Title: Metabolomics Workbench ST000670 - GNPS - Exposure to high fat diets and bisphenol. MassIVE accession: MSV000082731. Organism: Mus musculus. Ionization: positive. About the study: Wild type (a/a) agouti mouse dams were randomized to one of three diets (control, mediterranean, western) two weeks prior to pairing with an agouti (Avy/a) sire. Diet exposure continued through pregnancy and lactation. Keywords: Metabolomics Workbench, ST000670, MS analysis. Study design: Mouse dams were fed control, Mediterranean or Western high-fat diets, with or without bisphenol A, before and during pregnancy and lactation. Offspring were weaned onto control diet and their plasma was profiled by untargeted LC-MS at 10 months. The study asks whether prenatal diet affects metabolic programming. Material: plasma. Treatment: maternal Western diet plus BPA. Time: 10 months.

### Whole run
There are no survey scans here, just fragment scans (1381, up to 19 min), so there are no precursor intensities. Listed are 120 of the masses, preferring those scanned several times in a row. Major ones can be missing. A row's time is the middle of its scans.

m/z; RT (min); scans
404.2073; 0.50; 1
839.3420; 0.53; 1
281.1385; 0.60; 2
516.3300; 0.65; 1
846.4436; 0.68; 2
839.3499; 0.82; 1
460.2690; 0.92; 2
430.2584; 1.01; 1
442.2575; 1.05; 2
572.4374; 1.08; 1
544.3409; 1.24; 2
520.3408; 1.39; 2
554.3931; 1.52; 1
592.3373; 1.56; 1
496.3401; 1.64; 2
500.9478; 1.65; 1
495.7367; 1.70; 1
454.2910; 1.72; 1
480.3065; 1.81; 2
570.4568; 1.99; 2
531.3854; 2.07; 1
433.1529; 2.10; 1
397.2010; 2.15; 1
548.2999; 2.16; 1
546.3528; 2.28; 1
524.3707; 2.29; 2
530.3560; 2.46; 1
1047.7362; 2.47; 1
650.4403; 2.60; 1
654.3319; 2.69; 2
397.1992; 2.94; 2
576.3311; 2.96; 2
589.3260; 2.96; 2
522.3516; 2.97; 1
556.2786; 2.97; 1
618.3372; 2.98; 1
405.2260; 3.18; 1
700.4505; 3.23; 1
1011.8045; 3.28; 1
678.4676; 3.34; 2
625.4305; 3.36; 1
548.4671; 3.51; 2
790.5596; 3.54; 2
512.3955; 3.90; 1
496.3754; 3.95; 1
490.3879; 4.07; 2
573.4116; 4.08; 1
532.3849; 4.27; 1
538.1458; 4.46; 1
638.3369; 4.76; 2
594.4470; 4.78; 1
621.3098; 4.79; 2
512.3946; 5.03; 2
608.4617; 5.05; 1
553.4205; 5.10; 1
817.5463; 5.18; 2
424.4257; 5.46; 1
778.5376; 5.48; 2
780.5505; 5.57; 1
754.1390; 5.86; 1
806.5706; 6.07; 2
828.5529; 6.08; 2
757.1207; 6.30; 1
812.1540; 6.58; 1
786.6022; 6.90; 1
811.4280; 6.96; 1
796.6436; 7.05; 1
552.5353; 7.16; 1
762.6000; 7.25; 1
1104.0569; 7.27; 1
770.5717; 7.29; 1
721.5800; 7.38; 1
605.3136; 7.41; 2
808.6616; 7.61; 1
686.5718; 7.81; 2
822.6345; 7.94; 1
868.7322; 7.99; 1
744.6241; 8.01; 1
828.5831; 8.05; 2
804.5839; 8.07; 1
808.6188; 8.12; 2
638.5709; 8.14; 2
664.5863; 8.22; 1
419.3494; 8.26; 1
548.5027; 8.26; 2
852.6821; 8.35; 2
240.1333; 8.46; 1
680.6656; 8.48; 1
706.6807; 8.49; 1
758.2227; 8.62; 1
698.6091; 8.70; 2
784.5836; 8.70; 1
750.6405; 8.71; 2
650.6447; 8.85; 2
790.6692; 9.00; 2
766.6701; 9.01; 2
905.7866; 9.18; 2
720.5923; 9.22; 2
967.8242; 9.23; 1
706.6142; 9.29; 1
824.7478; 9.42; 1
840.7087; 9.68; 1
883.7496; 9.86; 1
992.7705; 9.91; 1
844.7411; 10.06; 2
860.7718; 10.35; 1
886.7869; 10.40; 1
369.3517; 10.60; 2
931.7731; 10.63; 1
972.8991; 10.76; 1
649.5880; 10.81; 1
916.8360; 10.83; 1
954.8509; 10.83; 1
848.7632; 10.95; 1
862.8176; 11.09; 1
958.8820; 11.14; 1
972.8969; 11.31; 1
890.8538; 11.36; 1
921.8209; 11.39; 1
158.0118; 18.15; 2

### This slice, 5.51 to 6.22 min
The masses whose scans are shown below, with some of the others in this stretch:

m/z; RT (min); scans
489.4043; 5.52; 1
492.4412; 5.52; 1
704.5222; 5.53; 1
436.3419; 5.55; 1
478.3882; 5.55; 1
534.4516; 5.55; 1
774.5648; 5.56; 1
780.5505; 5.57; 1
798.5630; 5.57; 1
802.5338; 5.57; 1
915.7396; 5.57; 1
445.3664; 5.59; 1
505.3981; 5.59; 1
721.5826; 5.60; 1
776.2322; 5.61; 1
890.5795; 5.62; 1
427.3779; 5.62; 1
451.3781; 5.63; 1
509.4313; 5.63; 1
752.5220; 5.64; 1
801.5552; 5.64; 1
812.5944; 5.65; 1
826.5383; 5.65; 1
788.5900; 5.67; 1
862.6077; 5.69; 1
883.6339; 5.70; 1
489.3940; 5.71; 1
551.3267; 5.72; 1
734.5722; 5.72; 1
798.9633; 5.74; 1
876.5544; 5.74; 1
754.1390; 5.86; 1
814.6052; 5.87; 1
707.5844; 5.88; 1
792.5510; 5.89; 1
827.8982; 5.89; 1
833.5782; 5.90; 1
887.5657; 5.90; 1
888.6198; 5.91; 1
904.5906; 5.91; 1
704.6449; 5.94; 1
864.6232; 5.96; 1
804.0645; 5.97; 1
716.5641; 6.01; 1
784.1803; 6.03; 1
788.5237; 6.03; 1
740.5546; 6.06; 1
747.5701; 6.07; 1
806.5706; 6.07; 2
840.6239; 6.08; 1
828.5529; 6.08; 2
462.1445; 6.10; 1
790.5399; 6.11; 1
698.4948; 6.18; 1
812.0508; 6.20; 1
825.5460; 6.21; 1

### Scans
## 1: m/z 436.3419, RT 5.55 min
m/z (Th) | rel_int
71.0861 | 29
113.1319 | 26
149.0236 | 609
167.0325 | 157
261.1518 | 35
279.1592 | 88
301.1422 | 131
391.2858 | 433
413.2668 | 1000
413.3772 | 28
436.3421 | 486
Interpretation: The ion is C26H46NO4+. A better scan would help confirm this.

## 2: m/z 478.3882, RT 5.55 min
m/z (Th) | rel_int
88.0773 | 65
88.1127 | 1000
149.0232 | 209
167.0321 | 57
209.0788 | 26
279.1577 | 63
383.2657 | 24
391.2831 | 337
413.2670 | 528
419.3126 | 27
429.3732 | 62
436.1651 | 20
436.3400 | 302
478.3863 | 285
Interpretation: Ion formula probably C29H52NO4+. A better scan would help confirm this.
Annotated peaks:
  478.3863 = C29H52NO4+ (precursor)
  436.3400 = C26H46NO4+ (C3H6 lost)
  391.2831 = C24H39O4+ (C5H13N lost)
  279.1577 = C16H23O4+
  149.0232 = C8H5O3+

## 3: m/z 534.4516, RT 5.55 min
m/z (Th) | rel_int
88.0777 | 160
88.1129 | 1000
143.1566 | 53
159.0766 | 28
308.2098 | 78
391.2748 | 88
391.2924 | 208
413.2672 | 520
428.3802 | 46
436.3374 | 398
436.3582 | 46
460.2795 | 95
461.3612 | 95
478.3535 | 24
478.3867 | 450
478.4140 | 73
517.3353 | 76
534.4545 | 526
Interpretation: Ion formula probably C33H60NO4+. A better scan would help confirm this.
Annotated peaks:
  534.4545 = C33H60NO4+ (precursor)
  478.3867 = C29H52NO4+ (C4H8 lost)
  461.3612 = C29H49O4+ (C4H11N lost)
  436.3582 = C30H46NO+
  88.1129 = C5H14N+

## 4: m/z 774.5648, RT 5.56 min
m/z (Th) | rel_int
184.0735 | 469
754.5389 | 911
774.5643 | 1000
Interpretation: Ion formula probably C42H81NO9P+.

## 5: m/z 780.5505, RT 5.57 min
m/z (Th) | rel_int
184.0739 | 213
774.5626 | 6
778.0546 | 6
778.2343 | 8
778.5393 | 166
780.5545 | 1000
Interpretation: phosphatidylcholine; PC 36:5; C44H78NO8P; [M+H]+.
Annotated peaks:
  780.5545 = C44H79NO8P+ (precursor)
  184.0739 = C5H15NO4P+

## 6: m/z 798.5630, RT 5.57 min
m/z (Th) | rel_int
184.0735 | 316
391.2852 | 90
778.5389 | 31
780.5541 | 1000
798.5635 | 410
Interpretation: Ion C44H81NO9P+, likely [M+H]+ of C44H80NO9P; structure open. Likely class: Glycerophospholipids.
Annotated peaks:
  798.5635 = C44H81NO9P+ (precursor)
  780.5541 = C44H79NO8P+ (H2O lost)
  391.2852 = C24H39O4+
  184.0735 = C5H15NO4P+

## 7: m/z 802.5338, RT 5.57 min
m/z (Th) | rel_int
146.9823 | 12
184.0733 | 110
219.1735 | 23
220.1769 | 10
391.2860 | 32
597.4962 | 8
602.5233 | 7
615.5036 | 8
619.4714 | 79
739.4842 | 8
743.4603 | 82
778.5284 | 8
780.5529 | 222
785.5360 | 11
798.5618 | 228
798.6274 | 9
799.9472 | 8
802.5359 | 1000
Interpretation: Comes out with scan 5, and the two masses fit one molecule, C44H78NO8P, as [M+H]+ there and [M+Na]+ here. That would make the ion C44H78NNaO8P+.

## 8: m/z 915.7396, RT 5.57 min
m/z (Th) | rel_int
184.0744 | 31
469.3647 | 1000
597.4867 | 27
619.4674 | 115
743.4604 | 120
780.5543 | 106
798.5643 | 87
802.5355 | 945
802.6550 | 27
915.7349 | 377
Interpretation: Ion formula probably C58H100NaO6+.

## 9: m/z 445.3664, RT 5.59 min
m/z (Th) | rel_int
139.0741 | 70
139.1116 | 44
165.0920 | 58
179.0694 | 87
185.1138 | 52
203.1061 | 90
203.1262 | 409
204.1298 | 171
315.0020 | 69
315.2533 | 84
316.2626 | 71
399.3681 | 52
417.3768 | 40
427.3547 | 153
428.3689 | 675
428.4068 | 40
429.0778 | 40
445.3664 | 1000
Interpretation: Ion formula probably C29H49O3+.

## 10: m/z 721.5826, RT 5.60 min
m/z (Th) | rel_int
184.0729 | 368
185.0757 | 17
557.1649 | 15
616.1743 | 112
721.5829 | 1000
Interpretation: Ion C39H82N2O7P+, likely [M+H]+ of C39H81N2O7P; structure open.
Annotated peaks:
  721.5829 = C39H82N2O7P+ (precursor)
  184.0729 = C5H15NO4P+

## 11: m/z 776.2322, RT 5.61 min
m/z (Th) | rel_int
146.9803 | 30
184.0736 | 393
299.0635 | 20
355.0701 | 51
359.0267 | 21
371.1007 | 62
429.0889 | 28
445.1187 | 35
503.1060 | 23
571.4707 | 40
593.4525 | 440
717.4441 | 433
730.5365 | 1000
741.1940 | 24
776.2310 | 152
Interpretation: Reads as siloxane background ion. A better scan would help confirm this.

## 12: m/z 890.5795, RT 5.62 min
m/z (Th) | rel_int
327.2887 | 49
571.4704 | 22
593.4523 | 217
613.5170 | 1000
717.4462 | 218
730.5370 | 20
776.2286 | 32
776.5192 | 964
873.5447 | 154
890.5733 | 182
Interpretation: The ion is C46H85NO13P+. Likely class: Glycerophospholipids.
Annotated peaks:
  890.5733 = C46H85NO13P+ (precursor)
  873.5447 = C46H82O13P+ (NH3 lost)
  613.5170 = C40H69O4+
  593.4523 = C32H66O7P+
  327.2887 = C20H39O3+

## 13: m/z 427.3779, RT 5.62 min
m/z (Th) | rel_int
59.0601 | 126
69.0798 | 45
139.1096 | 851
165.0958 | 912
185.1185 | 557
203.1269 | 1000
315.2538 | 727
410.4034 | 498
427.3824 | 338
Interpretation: The ion is C26H51O4+.

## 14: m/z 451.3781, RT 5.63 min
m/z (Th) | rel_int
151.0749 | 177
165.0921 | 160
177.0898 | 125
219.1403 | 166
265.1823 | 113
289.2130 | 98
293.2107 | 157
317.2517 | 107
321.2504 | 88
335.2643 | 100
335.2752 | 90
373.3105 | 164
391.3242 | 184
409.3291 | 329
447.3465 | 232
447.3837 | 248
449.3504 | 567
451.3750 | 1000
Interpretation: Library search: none. No formula scored well. Losses from the precursor: C3H6 to 409.3291.

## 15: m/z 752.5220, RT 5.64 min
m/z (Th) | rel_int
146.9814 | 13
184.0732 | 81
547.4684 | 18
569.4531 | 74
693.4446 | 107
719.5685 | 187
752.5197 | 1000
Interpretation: Ion formula probably C40H76NNaO8P+. Likely class: Glycerophospholipids.
Annotated peaks:
  752.5197 = C40H76NNaO8P+ (precursor)
  693.4446 = C37H67NaO8P+ (C3H9N lost)
  146.9814 = C2H5NaO4P+

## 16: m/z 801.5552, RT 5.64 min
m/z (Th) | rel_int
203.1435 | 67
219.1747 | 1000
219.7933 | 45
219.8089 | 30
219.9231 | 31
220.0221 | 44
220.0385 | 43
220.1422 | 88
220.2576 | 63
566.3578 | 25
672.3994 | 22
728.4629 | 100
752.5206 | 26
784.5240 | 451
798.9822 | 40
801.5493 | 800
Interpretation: Tentatively Irganox 3114, CC(C)(C)c1cc(Cn2c(=O)n(Cc3cc(C(C)(C)C)c(O)c(C(C)(C)C)c3)c(=O)n(Cc3cc(C(C)(C)C)c(O)c(C(C)(C)C)c3)c2=O)cc(C(C)(C)C)c1O (C48H69N3O6, [M+NH4]+).
Annotated peaks:
  801.5493 = C48H73N4O6+ (precursor)
  784.5240 = C48H70N3O6+ (NH3 lost)
  728.4629 = C44H62N3O6+ (C4H11N lost)
  219.1747 = C15H23O+
  203.1435 = C14H19O+
Ranked candidates for C48H69N3O6 [M+NH4]+:
  Irganox 3114, CC(C)(C)c1cc(Cn2c(=O)n(Cc3cc(C(C)(C)C)c(O)c(C(C)(C)C)c3)c(=O)n(Cc3cc(C(C)(C)C)c(O)c(C(C)(C)C)c3)c2=O)cc(C(C)(C)C)c1O 66%
  other 34%

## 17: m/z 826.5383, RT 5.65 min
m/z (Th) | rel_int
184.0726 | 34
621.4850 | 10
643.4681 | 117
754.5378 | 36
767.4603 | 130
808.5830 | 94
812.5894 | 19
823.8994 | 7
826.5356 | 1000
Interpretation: Ion C46H78NNaO8P+, likely [M+Na]+ of C46H78NO8P; structure open.
Annotated peaks:
  826.5356 = C46H78NNaO8P+ (precursor)
  767.4603 = C43H69NaO8P+ (C3H9N lost)

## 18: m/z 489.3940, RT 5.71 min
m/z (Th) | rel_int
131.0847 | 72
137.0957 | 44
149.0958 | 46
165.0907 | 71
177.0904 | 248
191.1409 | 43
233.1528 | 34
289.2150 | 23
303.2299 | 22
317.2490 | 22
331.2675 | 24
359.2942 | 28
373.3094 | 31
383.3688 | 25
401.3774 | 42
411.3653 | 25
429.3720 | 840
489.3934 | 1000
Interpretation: The ion is C31H53O4+.
Annotated peaks:
  489.3934 = C31H53O4+ (precursor)
  429.3720 = C29H49O2+ (C2H4O2 lost)
  401.3774 = C28H49O+ (C3H4O3 lost)
  233.1528 = C15H21O2+
  177.0904 = C11H13O2+
  165.0907 = C10H13O2+
  149.0958 = C10H13O+
  137.0957 = C9H13O+
  131.0847 = C10H11+

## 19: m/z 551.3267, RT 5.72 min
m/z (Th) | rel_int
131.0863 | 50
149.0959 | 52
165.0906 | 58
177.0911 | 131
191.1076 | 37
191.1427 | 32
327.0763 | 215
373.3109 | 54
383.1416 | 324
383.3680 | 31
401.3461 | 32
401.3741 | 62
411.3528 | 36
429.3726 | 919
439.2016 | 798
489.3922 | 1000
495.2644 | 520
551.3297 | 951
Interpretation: Ion formula probably C34H48O4P+.

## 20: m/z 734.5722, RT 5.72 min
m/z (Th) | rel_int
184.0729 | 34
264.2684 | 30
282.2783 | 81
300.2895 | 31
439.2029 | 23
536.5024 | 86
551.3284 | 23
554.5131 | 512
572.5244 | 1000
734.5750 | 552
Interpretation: Ion C40H80NO10+, likely [M+H]+ of C40H79NO10; structure open. Likely class: Sphingolipids.
Annotated peaks:
  734.5750 = C40H80NO10+ (precursor)
  572.5244 = C34H70NO5+
  554.5131 = C34H68NO4+
  536.5024 = C34H66NO3+
  282.2783 = C18H36NO+

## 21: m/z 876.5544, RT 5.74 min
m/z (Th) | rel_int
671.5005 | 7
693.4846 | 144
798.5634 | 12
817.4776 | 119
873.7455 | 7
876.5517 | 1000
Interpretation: Ion C50H80NNaO8P+, likely [M+Na]+ of C50H80NO8P; structure open. Likely class: Glycerophospholipids.
Annotated peaks:
  876.5517 = C50H80NNaO8P+ (precursor)
  817.4776 = C47H71NaO8P+ (C3H9N lost)

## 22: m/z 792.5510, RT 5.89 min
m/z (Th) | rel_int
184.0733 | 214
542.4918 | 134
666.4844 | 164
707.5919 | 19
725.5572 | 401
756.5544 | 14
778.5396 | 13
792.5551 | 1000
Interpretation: Ion formula probably C45H79NO8P+.
Annotated peaks:
  792.5551 = C45H79NO8P+ (precursor)
  666.4844 = C38H69NO6P+
  542.4918 = C36H64NO2+
  184.0733 = C5H15NO4P+

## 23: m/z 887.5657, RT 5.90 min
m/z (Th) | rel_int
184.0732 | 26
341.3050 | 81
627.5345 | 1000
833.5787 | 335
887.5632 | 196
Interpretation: Ion C47H84O13P+, likely [M+H]+ of C47H83O13P; structure open. Likely class: Glycerophospholipids.
Annotated peaks:
  887.5632 = C47H84O13P+ (precursor)
  627.5345 = C41H71O4+
  341.3050 = C21H41O3+

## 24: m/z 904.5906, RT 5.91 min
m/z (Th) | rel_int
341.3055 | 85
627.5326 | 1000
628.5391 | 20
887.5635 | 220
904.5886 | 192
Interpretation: Appears at about the same time as scan 23, and the two masses fit one molecule, C47H83O13P, as [M+H]+ there and [M+NH4]+ here. Level 3: PI 38:4 | C47H83O13P | [M+NH4]+.
Annotated peaks:
  904.5886 = C47H87NO13P+ (precursor)
  887.5635 = C47H84O13P+ (NH3 lost)
  627.5326 = C41H71O4+
  341.3055 = C21H41O3+

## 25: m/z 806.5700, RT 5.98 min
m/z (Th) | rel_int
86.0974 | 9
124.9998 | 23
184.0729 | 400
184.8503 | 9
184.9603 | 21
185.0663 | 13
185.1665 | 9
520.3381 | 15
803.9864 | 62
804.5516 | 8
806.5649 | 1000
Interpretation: Lipid: PC 38:6 (C46H80NO8P, [M+H]+). Only the total of carbons and double bonds is known.
Annotated peaks:
  806.5649 = C46H81NO8P+ (precursor)
  184.0729 = C5H15NO4P+
  124.9998 = C2H6O4P+

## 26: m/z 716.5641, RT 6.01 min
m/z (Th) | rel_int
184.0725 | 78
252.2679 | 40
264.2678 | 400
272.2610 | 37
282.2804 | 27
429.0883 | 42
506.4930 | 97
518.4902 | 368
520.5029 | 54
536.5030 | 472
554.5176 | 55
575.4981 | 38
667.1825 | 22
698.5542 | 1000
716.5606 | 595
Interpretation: Level 3: C40H77NO9 | [M+H]+ | HexCer 34:1;O3 or isomer. Only the total of carbons and double bonds is known. (hexosylceramide).
Annotated peaks:
  716.5606 = C40H78NO9+ (precursor)
  698.5542 = C40H76NO8+ (H2O lost)
  536.5030 = C34H66NO3+
  518.4902 = C34H64NO2+
  506.4930 = C33H64NO2+
  282.2804 = C18H36NO+
  264.2678 = C18H34N+
  252.2679 = C17H34N+

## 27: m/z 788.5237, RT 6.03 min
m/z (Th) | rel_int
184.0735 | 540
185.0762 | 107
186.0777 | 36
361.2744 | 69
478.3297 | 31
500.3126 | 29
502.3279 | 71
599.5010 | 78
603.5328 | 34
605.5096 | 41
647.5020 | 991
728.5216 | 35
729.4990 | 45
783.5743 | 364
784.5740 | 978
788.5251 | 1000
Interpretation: The ion is C45H75NO8P+. A better scan would help confirm this.

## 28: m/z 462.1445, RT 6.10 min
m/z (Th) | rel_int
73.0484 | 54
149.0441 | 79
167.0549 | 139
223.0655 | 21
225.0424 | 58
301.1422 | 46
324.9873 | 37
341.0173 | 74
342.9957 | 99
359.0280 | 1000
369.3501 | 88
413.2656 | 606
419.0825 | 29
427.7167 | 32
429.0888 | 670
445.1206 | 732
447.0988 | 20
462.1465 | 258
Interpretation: Reads as siloxane background ion.

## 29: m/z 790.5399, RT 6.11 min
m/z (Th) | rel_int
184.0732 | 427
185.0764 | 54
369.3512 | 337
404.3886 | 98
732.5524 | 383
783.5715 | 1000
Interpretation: The ion is C45H77NO8P+.

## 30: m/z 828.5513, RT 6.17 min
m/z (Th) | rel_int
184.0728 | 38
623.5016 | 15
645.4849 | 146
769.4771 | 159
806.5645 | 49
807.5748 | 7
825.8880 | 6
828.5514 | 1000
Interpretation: Comes out with scan 25, and the two masses fit one molecule, C46H80NO8P, as [M+H]+ there and [M+Na]+ here. So this ion is probably C46H80NNaO8P+.
Annotated peaks:
  828.5514 = C46H80NNaO8P+ (precursor)
  769.4771 = C43H71NaO8P+ (C3H9N lost)

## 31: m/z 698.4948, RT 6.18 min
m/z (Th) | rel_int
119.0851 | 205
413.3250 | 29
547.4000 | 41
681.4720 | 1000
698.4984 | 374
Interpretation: Ion formula probably C42H68NO7+.
Annotated peaks:
  698.4984 = C42H68NO7+ (precursor)
  681.4720 = C42H65O7+ (NH3 lost)
  547.4000 = C33H55O6+
  119.0851 = C9H11+
Ranked candidates for C42H64O7 [M+NH4]+:
  CCCCCCCCCCCCCCCCCC(=O)OCC(O)C1OC(c2ccc(C)c(C)c2)OC2COC(c3ccc(C)c(C)c3)OC21 14%
  other 86%

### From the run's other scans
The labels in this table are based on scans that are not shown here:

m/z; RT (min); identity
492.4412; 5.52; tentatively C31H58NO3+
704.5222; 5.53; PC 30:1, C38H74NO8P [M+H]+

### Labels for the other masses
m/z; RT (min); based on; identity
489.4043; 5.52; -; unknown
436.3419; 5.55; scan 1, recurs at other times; probably C26H46NO4+ (perhaps background, or a peak's tail)
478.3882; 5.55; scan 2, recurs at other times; tentatively C29H52NO4+ (perhaps background, or a peak's tail)
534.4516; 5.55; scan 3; tentatively C33H60NO4+
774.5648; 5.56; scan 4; tentatively C42H81NO9P+
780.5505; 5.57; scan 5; PC 36:5, C44H78NO8P [M+H]+
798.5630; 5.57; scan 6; probably C44H80NO9P [M+H]+
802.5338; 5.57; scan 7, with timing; probably [M+Na]+ of the molecule that gives 780.5505 (PC 36:5)
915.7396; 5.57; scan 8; tentatively C58H100NaO6+
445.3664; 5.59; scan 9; tentatively C29H49O3+
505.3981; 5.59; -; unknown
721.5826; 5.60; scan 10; probably C39H81N2O7P [M+H]+
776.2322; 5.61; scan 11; probably a siloxane background ion
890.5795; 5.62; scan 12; C46H85NO13P+
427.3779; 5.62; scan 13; probably C26H51O4+
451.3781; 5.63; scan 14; unknown
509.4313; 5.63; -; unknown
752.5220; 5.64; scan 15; tentatively C40H76NNaO8P+
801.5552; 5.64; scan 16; tentatively Irganox 3114, C48H69N3O6 [M+NH4]+, usually a lab contaminant
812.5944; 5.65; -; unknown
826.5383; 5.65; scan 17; probably C46H78NO8P [M+Na]+
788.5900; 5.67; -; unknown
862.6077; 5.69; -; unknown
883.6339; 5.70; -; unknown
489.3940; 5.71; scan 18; C31H53O4+
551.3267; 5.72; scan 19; tentatively C34H48O4P+
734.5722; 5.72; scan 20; probably C40H79NO10 [M+H]+
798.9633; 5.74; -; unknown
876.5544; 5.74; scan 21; probably C50H80NO8P [M+Na]+
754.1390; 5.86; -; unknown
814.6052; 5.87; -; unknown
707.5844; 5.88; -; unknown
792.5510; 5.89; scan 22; tentatively C45H79NO8P+
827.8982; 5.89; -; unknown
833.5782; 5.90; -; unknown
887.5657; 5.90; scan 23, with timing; probably [M+H]+ of the molecule that gives 904.5906 (PI 38:4)
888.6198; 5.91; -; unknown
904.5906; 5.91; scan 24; PI 38:4, C47H83O13P [M+NH4]+
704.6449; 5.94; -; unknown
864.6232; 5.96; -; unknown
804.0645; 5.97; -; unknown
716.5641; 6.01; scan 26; tentatively HexCer 34:1;O3 or an isomer, C40H77NO9 [M+H]+
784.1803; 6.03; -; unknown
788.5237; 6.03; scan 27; probably C45H75NO8P+
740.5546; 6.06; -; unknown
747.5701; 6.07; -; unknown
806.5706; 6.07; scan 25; PC 38:6, C46H80NO8P [M+H]+
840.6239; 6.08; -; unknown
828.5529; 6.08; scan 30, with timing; probably [M+Na]+ of the molecule that gives 806.5706 (PC 38:6)
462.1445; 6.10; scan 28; probably a siloxane background ion
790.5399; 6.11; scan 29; probably C45H77NO8P+
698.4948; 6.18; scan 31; tentatively C42H68NO7+
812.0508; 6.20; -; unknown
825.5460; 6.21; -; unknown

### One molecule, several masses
- At 5.57 min, 2 masses probably come from one molecule, PC 36:5 (C44H78NO8P): 780.5505 [M+H]+ and 802.5338 [M+Na]+.
- At 5.91 min, 2 masses probably come from one molecule, PI 38:4 (C47H83O13P): 904.5906 [M+NH4]+ and 887.5657 [M+H]+.
- At 6.07 min, 2 masses probably come from one molecule, PC 38:6 (C46H80NO8P): 806.5706 [M+H]+ and 828.5529 [M+Na]+.